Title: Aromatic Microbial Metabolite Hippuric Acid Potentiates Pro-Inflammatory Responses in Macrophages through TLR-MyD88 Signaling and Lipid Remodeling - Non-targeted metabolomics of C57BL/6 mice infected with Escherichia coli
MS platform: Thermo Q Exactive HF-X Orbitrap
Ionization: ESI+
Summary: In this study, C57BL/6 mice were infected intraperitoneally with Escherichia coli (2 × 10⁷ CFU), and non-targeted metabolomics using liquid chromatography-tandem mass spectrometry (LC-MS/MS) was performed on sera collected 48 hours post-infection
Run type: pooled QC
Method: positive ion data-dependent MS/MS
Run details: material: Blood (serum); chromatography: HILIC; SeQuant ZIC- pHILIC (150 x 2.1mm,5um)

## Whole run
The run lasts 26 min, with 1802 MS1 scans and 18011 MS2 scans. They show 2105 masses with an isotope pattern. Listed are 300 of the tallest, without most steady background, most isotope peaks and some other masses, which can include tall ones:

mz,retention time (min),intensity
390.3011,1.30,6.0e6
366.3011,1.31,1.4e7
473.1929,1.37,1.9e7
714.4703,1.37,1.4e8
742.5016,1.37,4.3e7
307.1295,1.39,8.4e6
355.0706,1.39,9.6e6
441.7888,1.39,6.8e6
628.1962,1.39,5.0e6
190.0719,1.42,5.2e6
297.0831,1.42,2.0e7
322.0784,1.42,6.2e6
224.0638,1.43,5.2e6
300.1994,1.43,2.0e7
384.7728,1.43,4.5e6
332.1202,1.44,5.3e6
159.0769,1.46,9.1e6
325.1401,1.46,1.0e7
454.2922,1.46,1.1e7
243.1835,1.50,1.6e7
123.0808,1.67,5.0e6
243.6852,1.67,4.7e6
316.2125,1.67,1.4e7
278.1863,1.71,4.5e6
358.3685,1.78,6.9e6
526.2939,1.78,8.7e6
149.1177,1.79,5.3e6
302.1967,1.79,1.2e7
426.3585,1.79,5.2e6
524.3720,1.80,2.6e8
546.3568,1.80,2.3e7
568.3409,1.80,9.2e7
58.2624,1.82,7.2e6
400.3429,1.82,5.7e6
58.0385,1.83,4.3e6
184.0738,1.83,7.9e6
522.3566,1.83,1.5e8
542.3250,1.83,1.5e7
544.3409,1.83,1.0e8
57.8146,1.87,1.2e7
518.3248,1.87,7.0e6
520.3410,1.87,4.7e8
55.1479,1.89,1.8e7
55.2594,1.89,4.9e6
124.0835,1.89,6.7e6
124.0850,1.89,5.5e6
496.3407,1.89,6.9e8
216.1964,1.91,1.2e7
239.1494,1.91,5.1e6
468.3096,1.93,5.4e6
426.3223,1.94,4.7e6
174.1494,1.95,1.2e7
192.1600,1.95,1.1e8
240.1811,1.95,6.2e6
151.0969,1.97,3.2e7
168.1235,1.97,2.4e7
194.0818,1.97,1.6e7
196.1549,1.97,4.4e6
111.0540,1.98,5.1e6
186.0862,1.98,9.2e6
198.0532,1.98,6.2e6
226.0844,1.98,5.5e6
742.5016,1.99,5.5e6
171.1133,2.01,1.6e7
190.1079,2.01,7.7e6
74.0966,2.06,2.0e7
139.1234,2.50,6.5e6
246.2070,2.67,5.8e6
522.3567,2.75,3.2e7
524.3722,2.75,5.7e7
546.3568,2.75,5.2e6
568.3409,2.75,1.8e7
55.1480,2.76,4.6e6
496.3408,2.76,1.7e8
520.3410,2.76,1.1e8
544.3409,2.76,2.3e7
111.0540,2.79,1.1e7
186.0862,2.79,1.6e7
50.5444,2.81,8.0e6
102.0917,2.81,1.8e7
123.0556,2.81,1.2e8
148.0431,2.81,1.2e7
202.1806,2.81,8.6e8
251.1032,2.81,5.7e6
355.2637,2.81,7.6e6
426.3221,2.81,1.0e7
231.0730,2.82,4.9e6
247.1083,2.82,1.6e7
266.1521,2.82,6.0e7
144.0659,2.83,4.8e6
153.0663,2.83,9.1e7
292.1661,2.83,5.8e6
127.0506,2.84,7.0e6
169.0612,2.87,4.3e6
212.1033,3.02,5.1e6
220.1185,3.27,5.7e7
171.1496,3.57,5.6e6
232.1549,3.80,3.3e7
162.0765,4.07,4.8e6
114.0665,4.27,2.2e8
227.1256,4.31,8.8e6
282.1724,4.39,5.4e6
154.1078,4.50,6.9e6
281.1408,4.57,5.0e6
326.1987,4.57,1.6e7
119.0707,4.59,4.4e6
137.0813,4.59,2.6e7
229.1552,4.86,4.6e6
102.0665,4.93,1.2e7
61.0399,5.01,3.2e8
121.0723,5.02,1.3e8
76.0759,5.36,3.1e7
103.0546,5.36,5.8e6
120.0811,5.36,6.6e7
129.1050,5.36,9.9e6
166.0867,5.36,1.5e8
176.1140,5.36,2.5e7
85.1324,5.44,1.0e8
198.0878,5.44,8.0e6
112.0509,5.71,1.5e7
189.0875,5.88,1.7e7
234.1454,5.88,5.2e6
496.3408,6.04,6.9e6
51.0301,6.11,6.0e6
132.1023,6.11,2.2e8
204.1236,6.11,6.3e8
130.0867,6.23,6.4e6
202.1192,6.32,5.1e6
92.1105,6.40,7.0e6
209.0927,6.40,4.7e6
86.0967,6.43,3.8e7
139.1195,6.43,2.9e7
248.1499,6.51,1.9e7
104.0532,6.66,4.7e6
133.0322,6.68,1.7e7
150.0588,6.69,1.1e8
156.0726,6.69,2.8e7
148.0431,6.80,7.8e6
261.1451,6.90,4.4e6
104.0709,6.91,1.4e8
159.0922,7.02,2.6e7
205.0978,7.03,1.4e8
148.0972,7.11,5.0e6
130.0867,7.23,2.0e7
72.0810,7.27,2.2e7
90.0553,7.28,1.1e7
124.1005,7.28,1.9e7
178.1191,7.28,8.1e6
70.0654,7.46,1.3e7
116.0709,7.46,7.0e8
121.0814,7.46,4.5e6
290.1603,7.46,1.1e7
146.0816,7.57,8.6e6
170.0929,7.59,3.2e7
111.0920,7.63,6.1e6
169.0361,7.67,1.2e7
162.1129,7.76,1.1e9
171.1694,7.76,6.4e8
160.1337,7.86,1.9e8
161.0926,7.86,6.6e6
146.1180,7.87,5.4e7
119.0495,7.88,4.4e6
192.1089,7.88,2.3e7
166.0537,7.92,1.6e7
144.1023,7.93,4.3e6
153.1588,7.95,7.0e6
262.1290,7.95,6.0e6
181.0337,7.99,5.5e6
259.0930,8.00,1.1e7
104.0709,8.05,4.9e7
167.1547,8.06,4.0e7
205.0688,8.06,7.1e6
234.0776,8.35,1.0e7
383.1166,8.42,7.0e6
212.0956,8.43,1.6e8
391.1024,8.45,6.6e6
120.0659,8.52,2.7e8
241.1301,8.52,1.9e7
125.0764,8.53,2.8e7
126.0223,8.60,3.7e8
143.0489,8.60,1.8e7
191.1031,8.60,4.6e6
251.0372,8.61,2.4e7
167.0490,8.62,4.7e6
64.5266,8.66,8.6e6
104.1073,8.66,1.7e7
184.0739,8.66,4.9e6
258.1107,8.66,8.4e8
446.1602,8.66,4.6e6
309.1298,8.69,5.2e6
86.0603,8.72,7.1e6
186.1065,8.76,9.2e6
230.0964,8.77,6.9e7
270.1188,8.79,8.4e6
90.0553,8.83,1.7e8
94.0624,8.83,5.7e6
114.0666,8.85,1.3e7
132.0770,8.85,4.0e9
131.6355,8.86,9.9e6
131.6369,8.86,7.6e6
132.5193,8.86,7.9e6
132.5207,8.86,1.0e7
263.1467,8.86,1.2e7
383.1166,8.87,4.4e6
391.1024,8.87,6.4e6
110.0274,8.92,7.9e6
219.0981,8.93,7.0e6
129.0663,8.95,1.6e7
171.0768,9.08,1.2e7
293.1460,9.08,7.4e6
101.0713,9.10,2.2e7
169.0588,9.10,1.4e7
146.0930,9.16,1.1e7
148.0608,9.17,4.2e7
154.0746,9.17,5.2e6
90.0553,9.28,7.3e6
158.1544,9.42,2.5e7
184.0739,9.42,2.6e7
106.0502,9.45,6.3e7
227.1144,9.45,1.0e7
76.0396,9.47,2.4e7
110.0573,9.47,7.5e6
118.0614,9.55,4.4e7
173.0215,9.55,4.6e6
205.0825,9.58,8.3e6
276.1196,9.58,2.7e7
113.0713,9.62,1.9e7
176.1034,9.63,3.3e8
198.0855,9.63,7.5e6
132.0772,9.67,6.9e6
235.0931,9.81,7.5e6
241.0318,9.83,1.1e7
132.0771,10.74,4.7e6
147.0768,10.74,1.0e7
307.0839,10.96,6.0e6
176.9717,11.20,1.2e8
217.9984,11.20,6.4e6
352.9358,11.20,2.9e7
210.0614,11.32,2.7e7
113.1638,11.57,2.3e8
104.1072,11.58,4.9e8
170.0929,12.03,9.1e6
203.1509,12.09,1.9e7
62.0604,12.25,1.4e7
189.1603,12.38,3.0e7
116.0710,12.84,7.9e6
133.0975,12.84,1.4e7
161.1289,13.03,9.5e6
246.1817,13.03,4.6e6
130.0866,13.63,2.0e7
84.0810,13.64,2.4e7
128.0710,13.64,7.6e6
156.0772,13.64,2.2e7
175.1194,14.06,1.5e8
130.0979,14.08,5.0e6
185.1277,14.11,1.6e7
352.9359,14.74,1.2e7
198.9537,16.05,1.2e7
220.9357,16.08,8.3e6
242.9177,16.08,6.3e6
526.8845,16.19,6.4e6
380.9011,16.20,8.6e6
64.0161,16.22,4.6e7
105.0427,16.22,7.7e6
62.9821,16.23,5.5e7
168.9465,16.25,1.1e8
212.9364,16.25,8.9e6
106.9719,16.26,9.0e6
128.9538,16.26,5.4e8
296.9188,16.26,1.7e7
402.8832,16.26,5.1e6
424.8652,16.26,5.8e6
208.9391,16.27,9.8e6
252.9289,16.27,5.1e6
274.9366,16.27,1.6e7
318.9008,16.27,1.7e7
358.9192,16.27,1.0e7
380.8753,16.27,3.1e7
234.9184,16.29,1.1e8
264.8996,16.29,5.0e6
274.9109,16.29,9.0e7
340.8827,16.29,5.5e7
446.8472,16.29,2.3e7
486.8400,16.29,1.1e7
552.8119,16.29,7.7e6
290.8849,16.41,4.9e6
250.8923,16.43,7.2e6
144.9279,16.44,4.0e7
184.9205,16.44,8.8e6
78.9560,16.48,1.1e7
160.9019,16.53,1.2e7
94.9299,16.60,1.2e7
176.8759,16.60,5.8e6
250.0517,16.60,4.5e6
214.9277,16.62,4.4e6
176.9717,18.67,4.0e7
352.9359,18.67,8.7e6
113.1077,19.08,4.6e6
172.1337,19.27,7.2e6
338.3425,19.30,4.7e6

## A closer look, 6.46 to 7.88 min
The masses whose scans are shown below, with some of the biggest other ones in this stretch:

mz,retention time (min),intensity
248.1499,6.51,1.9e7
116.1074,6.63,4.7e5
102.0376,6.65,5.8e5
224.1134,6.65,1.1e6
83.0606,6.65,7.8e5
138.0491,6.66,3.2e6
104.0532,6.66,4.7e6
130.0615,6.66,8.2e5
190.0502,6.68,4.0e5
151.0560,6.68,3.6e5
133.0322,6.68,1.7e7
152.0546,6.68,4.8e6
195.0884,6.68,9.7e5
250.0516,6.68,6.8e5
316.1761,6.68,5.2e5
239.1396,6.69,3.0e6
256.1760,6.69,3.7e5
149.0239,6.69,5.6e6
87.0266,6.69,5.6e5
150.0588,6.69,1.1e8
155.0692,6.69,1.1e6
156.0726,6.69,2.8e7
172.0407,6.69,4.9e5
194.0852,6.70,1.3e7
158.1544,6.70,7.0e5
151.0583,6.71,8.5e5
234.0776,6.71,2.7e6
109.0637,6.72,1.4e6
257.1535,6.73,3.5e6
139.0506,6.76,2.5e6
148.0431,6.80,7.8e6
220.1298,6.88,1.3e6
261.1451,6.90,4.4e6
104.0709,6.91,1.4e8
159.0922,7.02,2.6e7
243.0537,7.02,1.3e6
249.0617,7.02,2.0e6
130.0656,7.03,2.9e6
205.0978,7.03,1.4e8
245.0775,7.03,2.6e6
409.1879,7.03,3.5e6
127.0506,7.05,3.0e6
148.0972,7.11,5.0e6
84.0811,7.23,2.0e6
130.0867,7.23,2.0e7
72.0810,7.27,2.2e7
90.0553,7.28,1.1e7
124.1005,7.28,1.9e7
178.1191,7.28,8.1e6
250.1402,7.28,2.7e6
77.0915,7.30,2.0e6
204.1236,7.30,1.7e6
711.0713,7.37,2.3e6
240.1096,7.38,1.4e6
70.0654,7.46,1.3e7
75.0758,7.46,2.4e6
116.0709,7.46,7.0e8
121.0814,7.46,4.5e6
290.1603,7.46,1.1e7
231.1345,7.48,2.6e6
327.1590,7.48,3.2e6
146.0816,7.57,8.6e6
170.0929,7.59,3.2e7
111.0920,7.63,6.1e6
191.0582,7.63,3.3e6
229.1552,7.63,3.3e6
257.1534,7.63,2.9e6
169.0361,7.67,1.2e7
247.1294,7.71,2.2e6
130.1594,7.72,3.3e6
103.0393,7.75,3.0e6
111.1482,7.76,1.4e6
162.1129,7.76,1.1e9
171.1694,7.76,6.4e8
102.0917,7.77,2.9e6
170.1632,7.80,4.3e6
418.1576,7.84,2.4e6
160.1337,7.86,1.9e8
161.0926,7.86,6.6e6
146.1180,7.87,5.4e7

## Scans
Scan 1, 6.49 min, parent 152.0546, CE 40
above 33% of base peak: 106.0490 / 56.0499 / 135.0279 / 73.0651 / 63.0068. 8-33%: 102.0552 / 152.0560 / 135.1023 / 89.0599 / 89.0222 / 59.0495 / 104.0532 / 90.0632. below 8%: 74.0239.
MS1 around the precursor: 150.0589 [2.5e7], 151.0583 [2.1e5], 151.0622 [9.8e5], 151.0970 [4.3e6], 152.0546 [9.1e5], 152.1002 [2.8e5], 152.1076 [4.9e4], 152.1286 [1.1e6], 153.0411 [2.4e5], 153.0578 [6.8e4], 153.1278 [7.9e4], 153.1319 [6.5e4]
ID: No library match. Formula: undetermined. Neutral losses: NH3 to 135.0279, CH2O2 to 106.0490. Fragments with one fitting formula: 102.0552 C4H8NO2+, 89.0599 C4H9O2+, 74.0239 C2H4NO2+, 73.0651 C4H9O+. The spectrum may be mixed.

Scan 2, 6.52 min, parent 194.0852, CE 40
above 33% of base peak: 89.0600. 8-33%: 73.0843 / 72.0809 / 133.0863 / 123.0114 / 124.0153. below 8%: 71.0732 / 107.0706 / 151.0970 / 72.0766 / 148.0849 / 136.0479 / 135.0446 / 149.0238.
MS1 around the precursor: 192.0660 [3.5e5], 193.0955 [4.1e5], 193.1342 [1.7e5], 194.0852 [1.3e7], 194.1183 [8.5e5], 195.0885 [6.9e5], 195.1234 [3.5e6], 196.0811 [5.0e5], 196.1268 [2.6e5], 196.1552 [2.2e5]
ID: Ion formula probably C7H16NO3S+.
Peak formulas, by exact mass: 72.0809: C4H10N+; 89.0600: C4H9O2+; 107.0706: C4H11O3+ (loss of C3H5NS); 123.0114: C3H7O3S+ (loss of C4H9N); 133.0863: C6H13O3+ (loss of CH3NS)

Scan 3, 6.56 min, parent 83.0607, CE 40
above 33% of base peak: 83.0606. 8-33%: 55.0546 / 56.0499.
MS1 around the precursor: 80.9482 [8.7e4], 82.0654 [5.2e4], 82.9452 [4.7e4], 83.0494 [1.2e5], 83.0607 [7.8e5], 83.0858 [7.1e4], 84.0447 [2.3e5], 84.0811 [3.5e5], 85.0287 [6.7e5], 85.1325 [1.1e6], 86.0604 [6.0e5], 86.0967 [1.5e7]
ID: Composition C4H7N2+; not identified further. Possibly formed in the source.

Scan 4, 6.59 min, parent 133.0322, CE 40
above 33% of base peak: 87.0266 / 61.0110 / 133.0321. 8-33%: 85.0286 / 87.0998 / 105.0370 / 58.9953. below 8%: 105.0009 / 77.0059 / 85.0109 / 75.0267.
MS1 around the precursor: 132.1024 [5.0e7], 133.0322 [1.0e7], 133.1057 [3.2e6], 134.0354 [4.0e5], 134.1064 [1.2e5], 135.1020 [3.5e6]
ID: Composition C5H9O2S+; not identified further.
Peak formulas, by exact mass: 58.9953: C2H3S+ (loss of C3H6O2); 61.0110: C2H5S+ (loss of C3H4O2); 75.0267: C3H7S+ (loss of C2H2O2); 77.0059: C2H5OS+ (loss of C3H4O); 85.0109: C4H5S+ (loss of CH4O2); 85.0286: C4H5O2+ (loss of CH4S); 87.0266: C4H7S+ (loss of CH2O2); 105.0009: C3H5O2S+ (loss of C2H4); 105.0370: C4H9OS+ (loss of CO); 133.0321: C5H9O2S+ precursor

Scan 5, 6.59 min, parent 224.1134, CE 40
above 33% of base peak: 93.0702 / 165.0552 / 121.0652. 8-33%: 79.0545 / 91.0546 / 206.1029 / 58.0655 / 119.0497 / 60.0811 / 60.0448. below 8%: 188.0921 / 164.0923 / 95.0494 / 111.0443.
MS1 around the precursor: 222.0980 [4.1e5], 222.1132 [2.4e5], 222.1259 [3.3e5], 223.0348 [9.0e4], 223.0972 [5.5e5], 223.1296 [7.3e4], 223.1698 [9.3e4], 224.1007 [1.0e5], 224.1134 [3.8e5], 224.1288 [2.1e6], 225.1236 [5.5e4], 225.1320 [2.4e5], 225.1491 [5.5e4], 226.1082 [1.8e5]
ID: Likely formula C8H17NO6 ([M+H]+, ion C8H18NO6+). Likely class: Organooxygen compounds.
Chance of each structure for C8H17NO6 [M+H]+: N-(1,3,4,5,6-pentahydroxyhexan-2-yl)acetamide, CC(=O)NC(CO)C(O)C(O)C(O)CO: 23%; N-[(2S,3R,4R,5R)-2,3,4,5,6-pentahydroxyhexyl]acetamide, CC(=O)NCC(O)C(O)C(O)C(O)CO: 11%; CC(=O)NCC(O)OC(CO)C(O)CO: 5%; something else: 61%
Peak formulas, by exact mass: 58.0655: C3H8N+; 60.0448: C2H6NO+; 60.0811: C3H10N+; 79.0545: C6H7+; 91.0546: C7H7+; 93.0702: C7H9+; 95.0494: C6H7O+; 111.0443: C6H7O2+; 164.0923: C6H14NO4+ (loss of C2H4O2); 188.0921: C8H14NO4+ (loss of 2 H2O); 206.1029: C8H16NO5+ (loss of H2O)

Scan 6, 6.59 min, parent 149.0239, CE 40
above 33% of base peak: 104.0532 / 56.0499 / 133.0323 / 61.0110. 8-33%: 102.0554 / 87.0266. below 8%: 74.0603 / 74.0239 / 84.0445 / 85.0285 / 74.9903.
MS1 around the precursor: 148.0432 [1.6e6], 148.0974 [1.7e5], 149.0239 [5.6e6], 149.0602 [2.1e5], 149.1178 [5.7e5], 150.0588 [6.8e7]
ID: Ion formula probably C8H5O3+. Possibly formed in the source. Some main peaks are unassigned, so the spectrum may be mixed.

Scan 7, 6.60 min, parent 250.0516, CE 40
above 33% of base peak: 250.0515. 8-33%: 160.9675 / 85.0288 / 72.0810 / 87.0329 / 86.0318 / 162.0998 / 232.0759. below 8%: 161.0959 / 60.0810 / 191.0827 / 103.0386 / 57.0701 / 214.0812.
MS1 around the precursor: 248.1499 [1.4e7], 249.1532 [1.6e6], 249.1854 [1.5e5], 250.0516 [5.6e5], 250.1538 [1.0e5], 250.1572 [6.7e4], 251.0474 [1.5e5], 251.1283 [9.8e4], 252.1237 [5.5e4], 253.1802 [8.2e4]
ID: Ion formula probably C7H17KNO4S+. Another ion of the same compound would help confirm this.
Peak formulas, by exact mass: 57.0701: C4H9+; 60.0810: C3H10N+; 72.0810: C4H10N+; 85.0288: C4H5O2+; 103.0386: C4H7O3+; 160.9675: C3H6KO3S+ (loss of C4H11NO); 250.0515: C7H17KNO4S+ precursor

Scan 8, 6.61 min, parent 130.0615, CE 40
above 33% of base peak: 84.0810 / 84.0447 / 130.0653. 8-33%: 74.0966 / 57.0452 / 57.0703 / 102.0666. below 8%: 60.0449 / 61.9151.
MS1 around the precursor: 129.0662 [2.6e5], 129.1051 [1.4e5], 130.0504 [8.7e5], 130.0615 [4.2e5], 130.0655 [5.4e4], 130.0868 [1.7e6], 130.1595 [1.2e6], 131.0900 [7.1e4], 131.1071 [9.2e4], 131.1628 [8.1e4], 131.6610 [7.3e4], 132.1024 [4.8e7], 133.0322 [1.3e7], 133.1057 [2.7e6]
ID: Ion formula probably C4H8N3O2+. The spectrum may be mixed.

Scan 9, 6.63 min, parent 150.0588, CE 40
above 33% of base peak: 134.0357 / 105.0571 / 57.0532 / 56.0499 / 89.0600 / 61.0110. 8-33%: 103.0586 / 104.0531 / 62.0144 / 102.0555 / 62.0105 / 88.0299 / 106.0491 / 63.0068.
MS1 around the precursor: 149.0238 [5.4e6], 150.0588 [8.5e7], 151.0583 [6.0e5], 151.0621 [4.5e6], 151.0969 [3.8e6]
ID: Composition C5H12NO2S+; not identified further. Some main peaks are unassigned, so the spectrum may be mixed.

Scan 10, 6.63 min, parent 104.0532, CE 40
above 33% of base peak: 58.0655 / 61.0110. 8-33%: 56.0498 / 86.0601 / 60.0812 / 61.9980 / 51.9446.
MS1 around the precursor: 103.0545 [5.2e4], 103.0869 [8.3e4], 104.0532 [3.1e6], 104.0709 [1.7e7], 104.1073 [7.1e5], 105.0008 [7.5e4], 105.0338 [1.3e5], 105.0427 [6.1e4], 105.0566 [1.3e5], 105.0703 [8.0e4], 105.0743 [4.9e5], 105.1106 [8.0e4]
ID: Comes out with scan 9, which has this ion among its fragments, so it may be a piece formed before the scan. Without that clue: Likely formula C4H9NS ([M+H]+, ion C4H10NS+).
Chance of each structure for C4H9NS [M+H]+: CSCCC=N (in silico): 15%; 1-(methylsulfanylmethyl)aziridine, CSCN1CC1: 8%; N-(methylsulfanylmethyl)ethenamine, C=CNCSC: 7%; something else: 70%
Peak formulas, by exact mass: 56.0498: C3H6N+ (loss of CH4S); 58.0655: C3H8N+ (loss of CH2S); 60.0812: C3H10N+ (loss of CS); 61.0110: C2H5S+ (loss of C2H5N)

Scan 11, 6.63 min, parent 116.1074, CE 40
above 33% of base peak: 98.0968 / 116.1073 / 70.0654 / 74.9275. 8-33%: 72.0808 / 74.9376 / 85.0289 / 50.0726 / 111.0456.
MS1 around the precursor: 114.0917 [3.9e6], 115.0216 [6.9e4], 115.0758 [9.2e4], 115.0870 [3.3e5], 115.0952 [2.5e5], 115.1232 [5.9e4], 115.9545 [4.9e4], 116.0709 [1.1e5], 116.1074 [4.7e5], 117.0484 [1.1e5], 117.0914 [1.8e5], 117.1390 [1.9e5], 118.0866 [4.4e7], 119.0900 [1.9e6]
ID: Composition C6H14NO+; not identified further.
Peak formulas, by exact mass: 70.0654: C4H8N+ (loss of C2H6O); 72.0808: C4H10N+ (loss of C2H4O); 98.0968: C6H12N+ (loss of H2O); 116.1073: C6H14NO+ precursor

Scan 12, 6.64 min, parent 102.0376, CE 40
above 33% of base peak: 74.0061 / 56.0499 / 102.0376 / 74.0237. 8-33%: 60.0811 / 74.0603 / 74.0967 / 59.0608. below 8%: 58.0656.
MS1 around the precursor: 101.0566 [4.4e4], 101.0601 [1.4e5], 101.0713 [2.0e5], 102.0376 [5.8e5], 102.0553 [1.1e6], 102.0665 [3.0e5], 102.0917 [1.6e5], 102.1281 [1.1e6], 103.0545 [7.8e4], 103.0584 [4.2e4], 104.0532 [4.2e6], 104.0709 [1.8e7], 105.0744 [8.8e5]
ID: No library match. Formula: undetermined. Neutral losses: C2H4 to 74.0061. Fragments with one fitting formula: 56.0499 C3H6N+. The spectrum may be mixed.

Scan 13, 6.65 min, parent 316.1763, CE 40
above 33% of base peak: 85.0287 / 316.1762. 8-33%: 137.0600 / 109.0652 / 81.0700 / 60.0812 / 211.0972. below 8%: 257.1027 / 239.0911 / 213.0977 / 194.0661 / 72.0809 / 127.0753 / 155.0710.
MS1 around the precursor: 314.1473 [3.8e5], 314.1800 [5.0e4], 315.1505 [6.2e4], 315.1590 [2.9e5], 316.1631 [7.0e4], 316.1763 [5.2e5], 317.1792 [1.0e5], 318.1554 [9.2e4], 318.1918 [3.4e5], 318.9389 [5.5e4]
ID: acylcarnitine; CAR 8:2;O2; C15H25NO6; [M+H]+.
Peak formulas, by exact mass: 60.0812: C3H10N+; 72.0809: C4H10N+; 81.0700: C6H9+; 85.0287: C4H5O2+; 109.0652: C7H9O+; 127.0753: C7H11O2+; 137.0600: C8H9O2+; 194.0661: C6H12NO6+; 211.0972: C11H15O4+; 239.0911: C12H15O5+; 257.1027: C12H17O6+ (loss of C3H9N); 316.1762: C15H26NO6+ precursor

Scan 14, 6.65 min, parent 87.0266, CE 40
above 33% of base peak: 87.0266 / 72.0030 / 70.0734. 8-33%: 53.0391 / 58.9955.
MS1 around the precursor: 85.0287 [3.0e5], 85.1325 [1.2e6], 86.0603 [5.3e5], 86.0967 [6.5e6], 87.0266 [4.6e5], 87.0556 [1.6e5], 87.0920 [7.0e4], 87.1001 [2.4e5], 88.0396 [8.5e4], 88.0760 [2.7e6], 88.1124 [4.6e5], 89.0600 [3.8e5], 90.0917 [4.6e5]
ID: Elutes with scan 4, which has this ion among its fragments, so it may be a piece broken off in the ion source. Without that clue: Composition C4H7S+; not identified further. Possibly formed in the source.
Peak formulas, by exact mass: 53.0391: C4H5+ (loss of H2S); 58.9955: C2H3S+ (loss of C2H4); 87.0266: C4H7S+ precursor

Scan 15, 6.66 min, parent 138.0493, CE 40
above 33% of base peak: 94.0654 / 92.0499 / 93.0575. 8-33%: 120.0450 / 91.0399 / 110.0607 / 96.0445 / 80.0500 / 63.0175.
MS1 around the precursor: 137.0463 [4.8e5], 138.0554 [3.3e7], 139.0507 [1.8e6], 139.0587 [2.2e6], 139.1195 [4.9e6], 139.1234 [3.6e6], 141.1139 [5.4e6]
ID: Ion formula probably C5H5N4O+. The selected precursor is its M+1 isotope peak. The spectrum may be mixed.

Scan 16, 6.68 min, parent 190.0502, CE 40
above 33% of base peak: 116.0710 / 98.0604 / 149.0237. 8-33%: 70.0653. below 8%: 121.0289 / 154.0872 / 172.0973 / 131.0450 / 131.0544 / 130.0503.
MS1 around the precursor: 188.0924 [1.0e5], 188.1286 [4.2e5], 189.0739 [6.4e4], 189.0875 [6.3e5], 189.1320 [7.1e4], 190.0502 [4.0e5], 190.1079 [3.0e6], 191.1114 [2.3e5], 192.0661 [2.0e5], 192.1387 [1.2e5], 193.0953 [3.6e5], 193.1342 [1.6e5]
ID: Ion formula probably C10H8NO3+. The spectrum may be mixed.

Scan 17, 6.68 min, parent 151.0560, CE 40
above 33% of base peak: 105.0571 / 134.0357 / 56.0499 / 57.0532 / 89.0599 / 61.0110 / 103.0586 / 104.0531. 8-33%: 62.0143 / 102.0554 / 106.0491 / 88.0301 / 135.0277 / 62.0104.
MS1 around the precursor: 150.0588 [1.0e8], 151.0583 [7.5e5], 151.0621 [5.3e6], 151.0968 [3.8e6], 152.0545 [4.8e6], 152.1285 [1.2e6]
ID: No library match. Formula: undetermined. The spectrum may be mixed.

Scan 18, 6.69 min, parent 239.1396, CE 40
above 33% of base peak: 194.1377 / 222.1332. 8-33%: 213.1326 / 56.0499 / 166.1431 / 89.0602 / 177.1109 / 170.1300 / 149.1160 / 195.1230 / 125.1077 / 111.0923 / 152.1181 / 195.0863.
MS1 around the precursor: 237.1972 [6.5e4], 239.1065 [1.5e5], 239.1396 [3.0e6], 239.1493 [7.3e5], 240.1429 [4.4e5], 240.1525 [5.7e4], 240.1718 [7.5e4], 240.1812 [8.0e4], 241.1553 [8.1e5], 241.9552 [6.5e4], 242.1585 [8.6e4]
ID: Ion formula probably C12H19N2O3+. The call may need more than this one scan. Some main peaks are unassigned, so the spectrum may be mixed.

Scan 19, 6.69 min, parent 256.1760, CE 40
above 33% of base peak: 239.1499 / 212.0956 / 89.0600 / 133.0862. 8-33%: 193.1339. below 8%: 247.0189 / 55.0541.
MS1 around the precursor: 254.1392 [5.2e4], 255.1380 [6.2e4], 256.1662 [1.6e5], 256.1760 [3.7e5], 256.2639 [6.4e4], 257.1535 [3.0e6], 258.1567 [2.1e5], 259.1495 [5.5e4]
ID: Likely pentaethylene glycol, OCCOCCOCCOCCOCCO (C10H22O6, [M+NH4]+). Likely class: Organooxygen compounds. This scan alone may not settle the call.
Chance of each structure for C10H22O6 [M+NH4]+: pentaethylene glycol, OCCOCCOCCOCCOCCO: 85%; something else: 15%
Peak formulas, by exact mass: 55.0541: C4H7+; 89.0600: C4H9O2+; 133.0862: C6H13O3+; 239.1499: C10H23O6+ (loss of NH3)

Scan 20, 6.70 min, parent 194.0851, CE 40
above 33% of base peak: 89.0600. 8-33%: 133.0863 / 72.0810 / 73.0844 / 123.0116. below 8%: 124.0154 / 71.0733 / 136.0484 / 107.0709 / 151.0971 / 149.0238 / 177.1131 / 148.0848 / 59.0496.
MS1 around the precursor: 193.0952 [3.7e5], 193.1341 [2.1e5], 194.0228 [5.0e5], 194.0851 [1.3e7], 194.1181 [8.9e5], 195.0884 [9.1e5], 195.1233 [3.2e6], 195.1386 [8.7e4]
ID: Composition C7H16NO3S+; not identified further.
Peak formulas, by exact mass: 72.0810: C4H10N+; 89.0600: C4H9O2+; 107.0709: C4H11O3+ (loss of C3H5NS); 123.0116: C3H7O3S+ (loss of C4H9N); 133.0863: C6H13O3+ (loss of CH3NS)

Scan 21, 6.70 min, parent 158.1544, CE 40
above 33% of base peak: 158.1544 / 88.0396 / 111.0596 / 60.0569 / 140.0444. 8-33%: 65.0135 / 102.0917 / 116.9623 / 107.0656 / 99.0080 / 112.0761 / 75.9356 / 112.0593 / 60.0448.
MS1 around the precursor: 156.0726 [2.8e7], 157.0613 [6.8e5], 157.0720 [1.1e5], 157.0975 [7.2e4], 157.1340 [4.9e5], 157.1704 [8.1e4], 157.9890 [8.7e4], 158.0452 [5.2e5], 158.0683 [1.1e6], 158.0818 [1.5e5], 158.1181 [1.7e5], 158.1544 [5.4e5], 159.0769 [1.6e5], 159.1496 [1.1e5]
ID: Ion formula probably C9H20NO+. Some main peaks are unassigned, so the spectrum may be mixed. The spectrum may be mixed.

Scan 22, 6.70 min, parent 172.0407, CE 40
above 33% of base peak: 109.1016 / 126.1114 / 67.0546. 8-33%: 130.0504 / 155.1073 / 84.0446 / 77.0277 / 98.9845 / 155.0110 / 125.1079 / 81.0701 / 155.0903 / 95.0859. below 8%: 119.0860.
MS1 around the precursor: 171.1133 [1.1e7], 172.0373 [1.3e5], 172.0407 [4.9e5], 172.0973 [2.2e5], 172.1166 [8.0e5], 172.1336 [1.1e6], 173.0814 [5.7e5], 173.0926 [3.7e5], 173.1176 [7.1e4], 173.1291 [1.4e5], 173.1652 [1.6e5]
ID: Elutes with scan 9, and the two masses fit one molecule, C5H11NO2S, as [M+H]+ there and [M+Na]+ here. The ion is then C5H11NNaO2S+.

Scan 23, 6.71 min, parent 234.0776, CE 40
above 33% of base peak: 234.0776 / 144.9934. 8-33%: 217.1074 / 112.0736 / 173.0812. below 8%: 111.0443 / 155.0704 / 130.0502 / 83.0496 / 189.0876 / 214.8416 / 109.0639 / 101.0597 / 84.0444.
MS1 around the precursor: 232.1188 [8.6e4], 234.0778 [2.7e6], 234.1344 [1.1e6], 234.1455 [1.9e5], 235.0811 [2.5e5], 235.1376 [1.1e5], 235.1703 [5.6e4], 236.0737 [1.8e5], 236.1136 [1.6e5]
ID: Likely formula C7H17NO4S ([M+Na]+, ion C7H17NNaO4S+). Likely class: Organic sulfonic acids and derivatives.
Chance of each structure for C7H17NO4S [M+Na]+: C[N+](C)(CCO)CCCS(=O)(=O)[O-]: 35%; something else: 65%
Peak formulas, by exact mass: 111.0443: C6H7O2+; 112.0736: C4H11NNaO+; 130.0502: C5H8NO3+; 144.9934: C3H6NaO3S+ (loss of C4H11NO); 234.0776: C7H17NNaO4S+ precursor

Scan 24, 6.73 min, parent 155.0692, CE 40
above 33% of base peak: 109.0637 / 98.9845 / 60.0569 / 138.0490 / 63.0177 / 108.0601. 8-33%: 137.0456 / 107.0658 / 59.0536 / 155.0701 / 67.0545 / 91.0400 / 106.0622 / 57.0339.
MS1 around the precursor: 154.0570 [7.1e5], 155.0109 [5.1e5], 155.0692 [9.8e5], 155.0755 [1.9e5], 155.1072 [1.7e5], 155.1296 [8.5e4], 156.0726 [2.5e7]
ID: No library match. Formula: undetermined. Neutral losses: CH2O2 to 109.0637. Fragments with one fitting formula: 67.0545 C5H7+, 57.0339 C3H5O+. The spectrum may be mixed.

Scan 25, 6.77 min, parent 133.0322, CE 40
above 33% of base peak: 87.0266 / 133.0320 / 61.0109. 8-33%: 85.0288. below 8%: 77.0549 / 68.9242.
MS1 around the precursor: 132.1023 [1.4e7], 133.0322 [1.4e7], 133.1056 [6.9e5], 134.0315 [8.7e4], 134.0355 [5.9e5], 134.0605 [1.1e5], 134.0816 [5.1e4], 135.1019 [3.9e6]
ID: Comes out with scan 9, and together they fit one molecule, C5H11NO2S, as [M+H]+ there and [M+H-NH3]+ here. So this ion is probably C5H9O2S+.
Peak formulas, by exact mass: 61.0109: C2H5S+ (loss of C3H4O2); 85.0288: C4H5O2+ (loss of CH4S); 87.0266: C4H7S+ (loss of CH2O2); 133.0320: C5H9O2S+ precursor

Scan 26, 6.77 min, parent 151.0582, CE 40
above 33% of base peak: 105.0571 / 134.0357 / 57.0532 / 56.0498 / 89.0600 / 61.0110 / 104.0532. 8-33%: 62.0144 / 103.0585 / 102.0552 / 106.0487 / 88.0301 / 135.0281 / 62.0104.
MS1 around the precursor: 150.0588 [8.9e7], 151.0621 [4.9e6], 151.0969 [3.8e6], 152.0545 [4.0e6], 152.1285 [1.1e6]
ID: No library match. Formula: undetermined. Fragments with one fitting formula: 56.0498 C3H6N+. The spectrum may be mixed.

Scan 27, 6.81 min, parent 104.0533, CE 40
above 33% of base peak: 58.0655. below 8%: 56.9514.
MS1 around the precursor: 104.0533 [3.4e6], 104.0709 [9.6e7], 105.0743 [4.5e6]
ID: Comes out with scan 9, which has this ion among its fragments, so it may be a piece broken off in the ion source. Going by this scan only: Likely formula C4H9NS ([M+H]+, ion C4H10NS+). This scan alone may not settle the call. The spectrum may be mixed.
Chance of each structure for C4H9NS [M+H]+: CSCCC=N (in silico): 13%; 1-(methylsulfanylmethyl)aziridine, CSCN1CC1: 7%; N-(methylsulfanylmethyl)ethenamine, C=CNCSC: 6%; something else: 74%
Peak formulas, by exact mass: 58.0655: C3H8N+ (loss of CH2S)

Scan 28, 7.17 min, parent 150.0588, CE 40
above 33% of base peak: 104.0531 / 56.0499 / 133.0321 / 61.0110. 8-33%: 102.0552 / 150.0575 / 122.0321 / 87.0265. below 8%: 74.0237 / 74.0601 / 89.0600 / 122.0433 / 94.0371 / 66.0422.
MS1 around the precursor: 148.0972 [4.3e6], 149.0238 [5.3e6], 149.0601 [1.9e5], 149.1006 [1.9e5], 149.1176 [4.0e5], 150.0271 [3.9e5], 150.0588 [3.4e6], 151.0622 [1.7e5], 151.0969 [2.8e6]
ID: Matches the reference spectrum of Methionine. Formula C5H11NO2S, ion [M+H]+, structure CSCCC(N)C(=O)O. Stereochemistry is not determined.
Peak formulas, by exact mass: 56.0499: C3H6N+ (loss of C2H6O2S); 61.0110: C2H5S+ (loss of C3H7NO2); 74.0237: C2H4NO2+ (loss of C3H8S); 74.0601: C3H8NO+ (loss of C2H4OS); 87.0265: C4H7S+ (loss of CH5NO2); 102.0552: C4H8NO2+ (loss of CH4S); 104.0531: C4H10NS+ (loss of CH2O2); 133.0321: C5H9O2S+ (loss of NH3); 150.0575: C5H12NO2S+ precursor

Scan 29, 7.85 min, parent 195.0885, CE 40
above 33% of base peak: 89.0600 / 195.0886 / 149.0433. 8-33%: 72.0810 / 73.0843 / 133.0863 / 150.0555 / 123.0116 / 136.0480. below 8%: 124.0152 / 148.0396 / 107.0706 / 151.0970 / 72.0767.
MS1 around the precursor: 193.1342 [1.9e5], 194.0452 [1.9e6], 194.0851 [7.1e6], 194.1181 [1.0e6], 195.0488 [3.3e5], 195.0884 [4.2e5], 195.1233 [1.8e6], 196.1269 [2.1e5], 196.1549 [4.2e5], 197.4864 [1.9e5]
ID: Ion formula probably C7H16NO3S+. The selected precursor is its M+1 isotope peak. The spectrum may be mixed.

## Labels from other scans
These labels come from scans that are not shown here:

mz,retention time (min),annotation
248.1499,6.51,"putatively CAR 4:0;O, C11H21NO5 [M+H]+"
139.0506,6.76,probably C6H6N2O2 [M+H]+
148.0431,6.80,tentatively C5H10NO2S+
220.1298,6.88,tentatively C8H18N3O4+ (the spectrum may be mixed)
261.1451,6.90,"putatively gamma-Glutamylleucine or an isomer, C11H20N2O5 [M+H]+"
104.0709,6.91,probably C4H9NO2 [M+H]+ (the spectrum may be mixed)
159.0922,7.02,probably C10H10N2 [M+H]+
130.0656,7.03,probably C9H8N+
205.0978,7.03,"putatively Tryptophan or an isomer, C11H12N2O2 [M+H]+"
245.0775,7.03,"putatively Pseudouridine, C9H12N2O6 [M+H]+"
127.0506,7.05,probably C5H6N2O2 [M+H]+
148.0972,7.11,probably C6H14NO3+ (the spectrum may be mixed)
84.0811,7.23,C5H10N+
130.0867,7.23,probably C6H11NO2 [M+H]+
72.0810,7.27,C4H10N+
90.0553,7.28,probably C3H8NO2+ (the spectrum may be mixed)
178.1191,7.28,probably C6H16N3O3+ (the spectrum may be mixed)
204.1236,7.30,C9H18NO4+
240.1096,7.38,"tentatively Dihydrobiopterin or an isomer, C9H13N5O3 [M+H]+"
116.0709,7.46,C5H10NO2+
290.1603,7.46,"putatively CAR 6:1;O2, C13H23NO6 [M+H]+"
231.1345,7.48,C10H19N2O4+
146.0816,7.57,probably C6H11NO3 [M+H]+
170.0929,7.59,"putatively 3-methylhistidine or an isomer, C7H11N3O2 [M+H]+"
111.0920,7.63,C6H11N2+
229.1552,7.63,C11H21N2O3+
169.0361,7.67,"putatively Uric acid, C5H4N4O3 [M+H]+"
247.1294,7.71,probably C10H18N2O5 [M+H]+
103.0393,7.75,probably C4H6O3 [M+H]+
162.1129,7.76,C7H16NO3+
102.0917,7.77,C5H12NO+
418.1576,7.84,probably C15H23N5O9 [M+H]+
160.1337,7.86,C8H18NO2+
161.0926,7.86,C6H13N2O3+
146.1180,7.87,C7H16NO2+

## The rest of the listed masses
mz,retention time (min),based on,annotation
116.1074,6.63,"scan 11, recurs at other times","C6H14NO+ (perhaps background, or a peak's tail)"
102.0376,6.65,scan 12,not assigned
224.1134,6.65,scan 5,probably C8H17NO6 [M+H]+
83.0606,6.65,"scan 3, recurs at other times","probably C4H7N2+ (perhaps background, or a peak's tail)"
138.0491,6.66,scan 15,perhaps an isotope peak of C5H5N4O+
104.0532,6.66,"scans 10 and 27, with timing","C4H10NS+, probably an in-source fragment of the molecule that gives 150.0588 (putatively Methionine)"
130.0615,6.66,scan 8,tentatively C4H8N3O2+ (the spectrum may be mixed)
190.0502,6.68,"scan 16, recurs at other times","tentatively C10H8NO3+ (the spectrum may be mixed) (perhaps background, or a peak's tail)"
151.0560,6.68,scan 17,not assigned
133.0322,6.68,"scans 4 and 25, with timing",probably [M+H-NH3]+ of the molecule that gives 150.0588 (putatively Methionine)
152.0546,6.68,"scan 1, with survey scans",probably an isotope peak of 150.0588
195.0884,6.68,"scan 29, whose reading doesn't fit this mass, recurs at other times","not assigned (perhaps background, or a peak's tail)"
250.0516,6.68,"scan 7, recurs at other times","tentatively C7H17KNO4S+ (perhaps background, or a peak's tail)"
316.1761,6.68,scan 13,"CAR 8:2;O2, C15H25NO6 [M+H]+"
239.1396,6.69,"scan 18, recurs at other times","tentatively C12H19N2O3+ (the spectrum may be mixed) (perhaps background, or a peak's tail)"
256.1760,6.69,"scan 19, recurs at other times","likely pentaethylene glycol, C10H22O6 [M+NH4]+, usually a lab contaminant (perhaps background, or a peak's tail)"
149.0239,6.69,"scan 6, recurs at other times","tentatively C8H5O3+ (the spectrum may be mixed) (perhaps background, or a peak's tail)"
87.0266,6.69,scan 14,C4H7S+
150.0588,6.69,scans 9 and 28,"putatively Methionine, C5H11NO2S [M+H]+"
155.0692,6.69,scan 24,not assigned
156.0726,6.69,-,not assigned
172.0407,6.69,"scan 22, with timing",probably [M+Na]+ of the molecule that gives 150.0588 (putatively Methionine)
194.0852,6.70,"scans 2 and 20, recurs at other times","tentatively C7H16NO3S+ (perhaps background, or a peak's tail)"
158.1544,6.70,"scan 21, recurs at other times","tentatively C9H20NO+ (the spectrum may be mixed) (perhaps background, or a peak's tail)"
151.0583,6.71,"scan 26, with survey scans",probably an isotope peak of 150.0588
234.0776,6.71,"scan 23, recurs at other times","probably C7H17NO4S [M+Na]+ (perhaps background, or a peak's tail)"
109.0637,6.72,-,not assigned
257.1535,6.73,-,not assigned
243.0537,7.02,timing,probably [M+K]+ of the molecule that gives 205.0978 (putatively Tryptophan or an isomer)
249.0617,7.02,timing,probably [M+2Na-H]+ of the molecule that gives 205.0978 (putatively Tryptophan or an isomer)
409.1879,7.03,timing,probably [2M+H]+ of the molecule that gives 205.0978 (putatively Tryptophan or an isomer)
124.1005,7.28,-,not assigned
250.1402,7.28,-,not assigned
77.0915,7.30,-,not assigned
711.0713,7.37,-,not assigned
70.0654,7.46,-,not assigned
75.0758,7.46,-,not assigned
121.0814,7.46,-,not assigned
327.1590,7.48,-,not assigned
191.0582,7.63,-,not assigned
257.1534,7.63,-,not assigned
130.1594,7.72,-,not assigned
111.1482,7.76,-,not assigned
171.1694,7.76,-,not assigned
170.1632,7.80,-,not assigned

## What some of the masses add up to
- At 6.69 min, 4 masses probably come from one molecule, putatively Methionine (C5H11NO2S): 150.0588 [M+H]+, 172.0407 [M+Na]+, 133.0322 [M+H-NH3]+ and 104.0532 fragment.
- At 7.03 min, 4 masses probably come from one molecule, putatively Tryptophan or an isomer (C11H12N2O2): 205.0978 [M+H]+, 243.0537 [M+K]+, 249.0617 [M+2Na-H]+ and 409.1879 [2M+H]+.